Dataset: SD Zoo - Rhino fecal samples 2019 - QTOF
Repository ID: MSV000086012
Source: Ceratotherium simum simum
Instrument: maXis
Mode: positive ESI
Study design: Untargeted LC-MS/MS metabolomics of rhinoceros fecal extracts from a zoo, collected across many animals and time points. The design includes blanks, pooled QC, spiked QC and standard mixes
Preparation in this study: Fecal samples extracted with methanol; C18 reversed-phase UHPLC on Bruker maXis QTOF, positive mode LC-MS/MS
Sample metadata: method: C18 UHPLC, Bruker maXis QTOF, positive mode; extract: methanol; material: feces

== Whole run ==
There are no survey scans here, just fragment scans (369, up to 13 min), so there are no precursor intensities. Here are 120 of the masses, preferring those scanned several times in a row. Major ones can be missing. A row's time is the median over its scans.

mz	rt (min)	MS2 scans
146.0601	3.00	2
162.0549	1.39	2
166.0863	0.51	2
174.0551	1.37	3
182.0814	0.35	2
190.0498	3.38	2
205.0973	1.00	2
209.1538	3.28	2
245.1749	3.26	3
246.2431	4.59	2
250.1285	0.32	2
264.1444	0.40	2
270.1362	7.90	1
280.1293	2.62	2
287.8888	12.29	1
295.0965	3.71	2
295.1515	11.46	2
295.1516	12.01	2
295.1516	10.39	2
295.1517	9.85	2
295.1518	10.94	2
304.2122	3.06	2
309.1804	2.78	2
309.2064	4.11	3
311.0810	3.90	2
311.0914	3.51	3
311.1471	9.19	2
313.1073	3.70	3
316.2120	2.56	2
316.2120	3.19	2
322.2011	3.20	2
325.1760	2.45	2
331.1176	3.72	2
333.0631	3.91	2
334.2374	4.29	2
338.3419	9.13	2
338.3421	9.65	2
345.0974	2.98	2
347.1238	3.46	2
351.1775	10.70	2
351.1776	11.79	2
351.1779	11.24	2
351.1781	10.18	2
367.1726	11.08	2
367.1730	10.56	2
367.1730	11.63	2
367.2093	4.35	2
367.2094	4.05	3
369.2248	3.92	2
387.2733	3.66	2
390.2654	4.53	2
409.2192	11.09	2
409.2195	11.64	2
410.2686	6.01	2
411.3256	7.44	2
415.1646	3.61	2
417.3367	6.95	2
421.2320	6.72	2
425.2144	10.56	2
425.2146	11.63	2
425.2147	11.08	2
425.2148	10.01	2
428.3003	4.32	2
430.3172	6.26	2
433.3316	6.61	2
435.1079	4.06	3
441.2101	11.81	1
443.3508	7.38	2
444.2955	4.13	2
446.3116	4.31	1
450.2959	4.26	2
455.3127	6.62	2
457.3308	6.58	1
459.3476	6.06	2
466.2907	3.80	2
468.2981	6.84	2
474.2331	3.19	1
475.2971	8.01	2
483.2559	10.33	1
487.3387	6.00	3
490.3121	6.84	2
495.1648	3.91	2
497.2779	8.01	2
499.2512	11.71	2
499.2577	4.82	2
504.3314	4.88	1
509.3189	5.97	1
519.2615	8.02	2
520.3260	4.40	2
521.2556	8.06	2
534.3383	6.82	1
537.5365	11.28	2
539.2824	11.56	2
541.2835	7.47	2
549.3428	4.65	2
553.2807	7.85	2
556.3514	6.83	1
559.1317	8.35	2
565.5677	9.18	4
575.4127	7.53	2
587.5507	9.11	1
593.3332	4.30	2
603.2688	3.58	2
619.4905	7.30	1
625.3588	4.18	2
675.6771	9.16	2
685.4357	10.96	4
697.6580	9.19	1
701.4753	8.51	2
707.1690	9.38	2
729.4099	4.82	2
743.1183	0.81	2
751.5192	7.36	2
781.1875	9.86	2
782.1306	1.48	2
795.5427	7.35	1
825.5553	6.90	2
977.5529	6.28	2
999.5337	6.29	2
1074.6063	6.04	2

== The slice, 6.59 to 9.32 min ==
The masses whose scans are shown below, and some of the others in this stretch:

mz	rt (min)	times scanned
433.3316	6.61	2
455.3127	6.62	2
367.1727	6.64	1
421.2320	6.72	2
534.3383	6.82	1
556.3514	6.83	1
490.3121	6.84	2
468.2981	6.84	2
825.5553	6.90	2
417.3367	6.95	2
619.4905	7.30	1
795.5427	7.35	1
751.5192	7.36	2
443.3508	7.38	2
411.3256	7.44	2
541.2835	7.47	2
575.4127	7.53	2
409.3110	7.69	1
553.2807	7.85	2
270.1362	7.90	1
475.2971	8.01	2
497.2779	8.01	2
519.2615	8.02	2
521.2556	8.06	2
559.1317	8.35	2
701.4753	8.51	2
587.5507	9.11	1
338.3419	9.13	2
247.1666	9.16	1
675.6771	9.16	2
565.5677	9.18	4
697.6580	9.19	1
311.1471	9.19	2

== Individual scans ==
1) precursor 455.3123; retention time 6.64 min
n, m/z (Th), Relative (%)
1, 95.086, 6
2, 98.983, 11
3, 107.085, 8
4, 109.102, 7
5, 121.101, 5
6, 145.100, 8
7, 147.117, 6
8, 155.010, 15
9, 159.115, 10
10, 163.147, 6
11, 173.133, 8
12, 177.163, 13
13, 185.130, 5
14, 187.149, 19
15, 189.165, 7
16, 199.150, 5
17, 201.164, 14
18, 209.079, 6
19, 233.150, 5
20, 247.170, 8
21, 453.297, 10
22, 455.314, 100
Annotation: Ion formula probably C27H44NaO4+. Another ion of the same compound would help confirm this.
Assigned peaks:
95.086: C7H11+
107.085: C8H11+
109.102: C8H13+
121.101: C9H13+
147.117: C11H15+
163.147: C12H19+
173.133: C13H17+
177.163: C13H21+
201.164: C15H21+
209.079: C9H14NaO4+
247.170: C16H23O2+
455.314: precursor

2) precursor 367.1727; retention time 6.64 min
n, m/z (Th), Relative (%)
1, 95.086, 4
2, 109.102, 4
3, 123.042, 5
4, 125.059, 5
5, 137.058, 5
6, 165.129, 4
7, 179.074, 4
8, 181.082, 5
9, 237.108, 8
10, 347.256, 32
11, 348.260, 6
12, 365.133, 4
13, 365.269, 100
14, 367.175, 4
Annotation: Ion formula probably C17H28NaO7+. The call may need more than this one scan. Some main peaks are unassigned, so the spectrum may be mixed.

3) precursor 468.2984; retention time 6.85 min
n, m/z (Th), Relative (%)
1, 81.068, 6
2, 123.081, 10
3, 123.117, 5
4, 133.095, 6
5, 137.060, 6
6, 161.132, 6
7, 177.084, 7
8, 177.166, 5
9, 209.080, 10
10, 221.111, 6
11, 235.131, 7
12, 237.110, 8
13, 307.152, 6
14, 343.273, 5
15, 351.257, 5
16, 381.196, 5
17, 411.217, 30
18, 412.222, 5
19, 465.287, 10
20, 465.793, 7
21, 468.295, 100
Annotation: Low-mass fragments fit 161.132 C12H17+, 137.060 C8H9O2+, 123.117 C9H15+, 123.081 C8H11O+. No formula scored well. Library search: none.

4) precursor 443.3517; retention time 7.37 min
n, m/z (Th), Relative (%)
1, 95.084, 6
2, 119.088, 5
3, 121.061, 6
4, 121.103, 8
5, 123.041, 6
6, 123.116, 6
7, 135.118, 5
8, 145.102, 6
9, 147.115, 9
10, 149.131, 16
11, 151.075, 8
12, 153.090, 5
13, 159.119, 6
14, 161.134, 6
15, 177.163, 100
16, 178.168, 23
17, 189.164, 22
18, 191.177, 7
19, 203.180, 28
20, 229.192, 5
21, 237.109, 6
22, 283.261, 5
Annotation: Ion C29H47O3+, likely [M+H]+ of C29H46O3; structure open. This scan alone may not settle the call.
Assigned peaks:
123.116: C9H15+
135.118: C10H15+
145.102: C11H13+
151.075: C9H11O2+
177.163: C13H21+
189.164: C14H21+
203.180: C15H23+

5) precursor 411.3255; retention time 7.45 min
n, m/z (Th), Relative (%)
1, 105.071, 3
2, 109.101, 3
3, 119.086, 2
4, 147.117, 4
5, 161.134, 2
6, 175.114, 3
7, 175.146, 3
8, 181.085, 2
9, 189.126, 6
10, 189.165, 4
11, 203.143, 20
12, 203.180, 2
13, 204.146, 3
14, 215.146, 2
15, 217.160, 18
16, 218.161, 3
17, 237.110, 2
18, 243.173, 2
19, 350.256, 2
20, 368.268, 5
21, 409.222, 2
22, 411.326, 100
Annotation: Ion formula probably C28H43O2+. This scan alone may not settle the call.

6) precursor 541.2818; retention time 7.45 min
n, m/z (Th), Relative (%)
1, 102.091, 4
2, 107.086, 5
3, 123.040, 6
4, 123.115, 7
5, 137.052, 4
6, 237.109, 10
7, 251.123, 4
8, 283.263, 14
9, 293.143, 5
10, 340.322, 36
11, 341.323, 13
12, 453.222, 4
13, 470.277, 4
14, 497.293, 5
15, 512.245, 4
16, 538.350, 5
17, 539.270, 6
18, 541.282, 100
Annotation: Neutral losses: CO2 to 497.293. Low-mass fragments fit 107.086 C8H11+. No formula scored well. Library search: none.

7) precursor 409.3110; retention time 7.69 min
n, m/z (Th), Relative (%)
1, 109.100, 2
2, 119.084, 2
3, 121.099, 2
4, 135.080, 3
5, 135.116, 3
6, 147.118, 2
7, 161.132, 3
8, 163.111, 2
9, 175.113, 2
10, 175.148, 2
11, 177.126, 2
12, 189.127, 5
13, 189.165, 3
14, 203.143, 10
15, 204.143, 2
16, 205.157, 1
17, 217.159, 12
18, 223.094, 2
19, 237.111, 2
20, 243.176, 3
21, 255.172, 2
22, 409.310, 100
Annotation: Ion C28H41O2+, likely [M+H]+ of C28H40O2; structure open. This scan alone may not settle the call.
Assigned peaks:
135.080: C9H11O+
135.116: C10H15+
161.132: C12H17+
163.111: C11H15O+
175.148: C13H19+
189.127: C13H17O+
189.165: C14H21+
203.143: C14H19O+
217.159: C15H21O+
409.310: precursor
Candidates for C28H40O2 [M+H]+, with the chance of each:
CC1CC(=O)CC2(C)C1CCC1(C)C2CC=C2C3=C(CCC(C)(C)C3=O)CCC21C, p=0.06
CC1(C)CC(=O)C2=C(C1)C1=CCC3C(C)(CCC4C(C)(C)C(=O)CCC43C)C1CC2, p=0.05
something else, p=0.89

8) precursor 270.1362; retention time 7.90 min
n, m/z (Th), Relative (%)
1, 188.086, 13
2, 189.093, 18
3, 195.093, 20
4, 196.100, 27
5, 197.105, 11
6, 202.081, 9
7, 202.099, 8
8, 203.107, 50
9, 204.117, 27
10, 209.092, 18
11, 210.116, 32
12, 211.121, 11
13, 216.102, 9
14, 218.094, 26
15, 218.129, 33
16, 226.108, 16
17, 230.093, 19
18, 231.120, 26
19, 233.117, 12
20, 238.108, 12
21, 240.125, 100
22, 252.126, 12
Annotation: Neutral losses: H2O to 252.126, CH2O to 240.125, C2H4O2 to 210.116. No formula scored well. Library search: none.

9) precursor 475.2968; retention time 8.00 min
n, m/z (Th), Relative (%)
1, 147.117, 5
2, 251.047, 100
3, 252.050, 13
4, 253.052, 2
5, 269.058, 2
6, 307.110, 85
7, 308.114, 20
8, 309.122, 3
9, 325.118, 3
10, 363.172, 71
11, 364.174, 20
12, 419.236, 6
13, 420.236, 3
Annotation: Ion C28H44O4P+, likely [M+H]+ of C28H43O4P; structure open. Class: Organic phosphoric acids and derivatives.
Assigned peaks:
147.117: C11H15+
251.047: C12H12O4P+
307.110: C16H20O4P+
363.172: C20H28O4P+
419.236: C24H36O4P+ (C4H8 lost)

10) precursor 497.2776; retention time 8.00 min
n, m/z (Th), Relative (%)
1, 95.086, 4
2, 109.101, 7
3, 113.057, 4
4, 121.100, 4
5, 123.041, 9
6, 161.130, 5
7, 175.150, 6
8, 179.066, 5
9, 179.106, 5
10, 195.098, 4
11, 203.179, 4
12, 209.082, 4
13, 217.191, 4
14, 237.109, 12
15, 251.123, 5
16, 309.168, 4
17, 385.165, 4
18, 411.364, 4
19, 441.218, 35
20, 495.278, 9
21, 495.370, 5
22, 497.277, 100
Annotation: Appears at about the same time as scan 9, and the two masses fit one molecule, C28H43O4P, as [M+H]+ there and [M+Na]+ here. Without that clue: [M+H]+ of C24H40N4O5S; best candidate, uncertain: Cc1c(C)c(S(=O)(=O)NC(N)=NCCCC(N)C(=O)OC(C)(C)C)c(C)c2c1OC(C)(C)CC2. This scan alone may not settle the call.
Assigned peaks:
95.086: C7H11+
109.101: C8H13+
121.100: C9H13+
179.066: C5H11N2O5+
179.106: C11H15O2+
195.098: C6H15N2O5+
203.179: C15H23+
217.191: C11H25N2O2+
309.168: C21H25S+
441.218: C20H33N4O5S+ (C4H8 lost)
497.277: precursor
Candidates for C24H40N4O5S [M+H]+, with the chance of each:
Cc1c(C)c(S(=O)(=O)NC(N)=NCCCC(N)C(=O)OC(C)(C)C)c(C)c2c1OC(C)(C)CC2, p=0.53
something else, p=0.47

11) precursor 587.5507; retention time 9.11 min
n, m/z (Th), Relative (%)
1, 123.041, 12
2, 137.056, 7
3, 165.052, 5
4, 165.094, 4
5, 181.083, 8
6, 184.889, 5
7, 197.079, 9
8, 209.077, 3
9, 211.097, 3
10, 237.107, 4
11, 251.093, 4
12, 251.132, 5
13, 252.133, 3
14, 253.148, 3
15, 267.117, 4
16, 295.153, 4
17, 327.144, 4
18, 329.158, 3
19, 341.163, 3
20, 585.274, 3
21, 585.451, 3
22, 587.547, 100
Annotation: Ion formula probably C36H72N2NaO2+. Another ion of the same compound would help confirm this.

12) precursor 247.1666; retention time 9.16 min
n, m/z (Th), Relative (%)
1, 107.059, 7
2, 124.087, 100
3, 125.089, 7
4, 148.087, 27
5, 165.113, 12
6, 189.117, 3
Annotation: Ion formula probably C12H19N6+.
Assigned peaks:
107.059: C6H7N2+
124.087: C6H10N3+
148.087: C8H10N3+ (C4H9N3 lost)
165.113: C8H13N4+ (C4H6N2 lost)

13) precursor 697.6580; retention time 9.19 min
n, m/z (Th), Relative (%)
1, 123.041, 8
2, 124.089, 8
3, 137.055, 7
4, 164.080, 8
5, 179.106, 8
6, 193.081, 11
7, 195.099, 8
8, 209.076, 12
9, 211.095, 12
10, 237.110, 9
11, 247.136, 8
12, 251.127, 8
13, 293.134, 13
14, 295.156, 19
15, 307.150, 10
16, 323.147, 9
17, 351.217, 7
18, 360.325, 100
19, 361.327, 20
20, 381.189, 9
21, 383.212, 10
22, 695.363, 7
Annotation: The ion is C44H86N2NaO2+. This scan alone may not settle the call.
Assigned peaks:
123.041: C5H8NaO2+
179.106: C11H15O2+

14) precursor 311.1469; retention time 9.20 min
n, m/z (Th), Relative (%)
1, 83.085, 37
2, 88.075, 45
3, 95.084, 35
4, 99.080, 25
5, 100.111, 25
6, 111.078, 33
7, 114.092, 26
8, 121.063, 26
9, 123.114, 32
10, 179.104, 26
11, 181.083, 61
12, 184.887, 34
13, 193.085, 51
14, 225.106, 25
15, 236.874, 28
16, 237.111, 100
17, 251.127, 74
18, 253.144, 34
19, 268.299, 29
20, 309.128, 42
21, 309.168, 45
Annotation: Ion formula probably C14H24NaO6+. This scan alone may not settle the call.
Assigned peaks:
83.085: C6H11+
99.080: C6H11O+
111.078: C5H12NaO+
121.063: C6H10NaO+
179.104: C9H16NaO2+
181.083: C8H14NaO3+
237.111: C13H17O4+
251.127: C12H20NaO4+ (C2H4O2 lost)
253.144: C14H21O4+

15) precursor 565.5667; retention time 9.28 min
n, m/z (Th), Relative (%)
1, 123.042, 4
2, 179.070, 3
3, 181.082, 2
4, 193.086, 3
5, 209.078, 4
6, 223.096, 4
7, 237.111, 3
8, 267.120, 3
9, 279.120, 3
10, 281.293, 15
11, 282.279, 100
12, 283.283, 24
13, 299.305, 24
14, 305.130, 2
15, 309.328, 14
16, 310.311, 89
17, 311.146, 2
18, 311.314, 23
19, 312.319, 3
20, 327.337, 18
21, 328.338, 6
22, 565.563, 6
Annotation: Ion C36H73N2O2+, likely [M+H]+ of C36H72N2O2; structure open. This scan alone may not settle the call.
Assigned peaks:
282.279: C18H36NO+
299.305: C18H39N2O+
310.311: C20H40NO+
327.337: C20H43N2O+
565.563: precursor
Candidates for C36H72N2O2 [M+H]+, with the chance of each:
N-[2-(hexadecanoylamino)ethyl]octadecanamide, CCCCCCCCCCCCCCCCCC(=O)NCCNC(=O)CCCCCCCCCCCCCCC, p=0.22
N-[4-(hexadecanoylamino)butyl]hexadecanamide, CCCCCCCCCCCCCCCC(=O)NCCCCNC(=O)CCCCCCCCCCCCCCC, p=0.09
something else, p=0.69

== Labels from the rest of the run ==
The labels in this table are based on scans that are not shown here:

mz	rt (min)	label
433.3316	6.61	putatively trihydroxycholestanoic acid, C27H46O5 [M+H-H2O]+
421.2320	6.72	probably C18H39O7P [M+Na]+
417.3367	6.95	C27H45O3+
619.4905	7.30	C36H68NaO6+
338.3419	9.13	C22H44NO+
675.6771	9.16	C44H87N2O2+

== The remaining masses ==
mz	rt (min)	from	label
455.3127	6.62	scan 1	tentatively C27H44NaO4+
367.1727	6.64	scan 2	tentatively C17H28NaO7+ (the spectrum may be mixed)
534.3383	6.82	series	likely a PEG-type polymer or detergent, one of a series 44.026 Da apart in neutral mass
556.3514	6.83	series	likely a PEG-type polymer or detergent, one of a series 44.026 Da apart in neutral mass
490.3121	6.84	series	likely a PEG-type polymer or detergent, one of a series 44.026 Da apart in neutral mass
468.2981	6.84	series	likely a PEG-type polymer or detergent, one of a series 44.026 Da apart in neutral mass
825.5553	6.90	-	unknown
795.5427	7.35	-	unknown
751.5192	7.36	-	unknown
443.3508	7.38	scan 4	probably C29H46O3 [M+H]+
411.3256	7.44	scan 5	tentatively C28H43O2+
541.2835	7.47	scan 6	unknown
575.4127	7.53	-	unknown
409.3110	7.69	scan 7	probably C28H40O2 [M+H]+
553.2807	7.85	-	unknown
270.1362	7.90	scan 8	unknown
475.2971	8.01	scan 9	probably C28H43O4P [M+H]+
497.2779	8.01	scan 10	tentatively Cc1c(C)c(S(=O)(=O)NC(N)=NCCCC(N)C(=O)OC(C)(C)C)c(C)c2c1OC(C)(C)CC2, C24H40N4O5S [M+H]+
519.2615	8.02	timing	probably [M+Na]+ of the molecule that gives 497.2779 (C24H40N4O5S)
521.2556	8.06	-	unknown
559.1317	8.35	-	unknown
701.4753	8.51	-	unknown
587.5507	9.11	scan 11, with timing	probably [M+Na]+ of the molecule that gives 565.5677 (C36H72N2O2)
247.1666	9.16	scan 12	tentatively C12H19N6+
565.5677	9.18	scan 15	probably C36H72N2O2 [M+H]+
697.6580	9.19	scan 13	probably C44H86N2NaO2+
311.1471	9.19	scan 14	tentatively C14H24NaO6+

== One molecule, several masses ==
- At 8.01 min, 2 masses probably come from one molecule, tentatively Cc1c(C)c(S(=O)(=O)NC(N)=NCCCC(N)C(=O)OC(C)(C)C)c(C)c2c1OC(C)(C)CC2 (C24H40N4O5S): 497.2779 [M+H]+ and 519.2615 [M+Na]+.
- At 9.18 min, 2 masses probably come from one molecule, C36H72N2O2: 565.5677 [M+H]+ and 587.5507 [M+Na]+.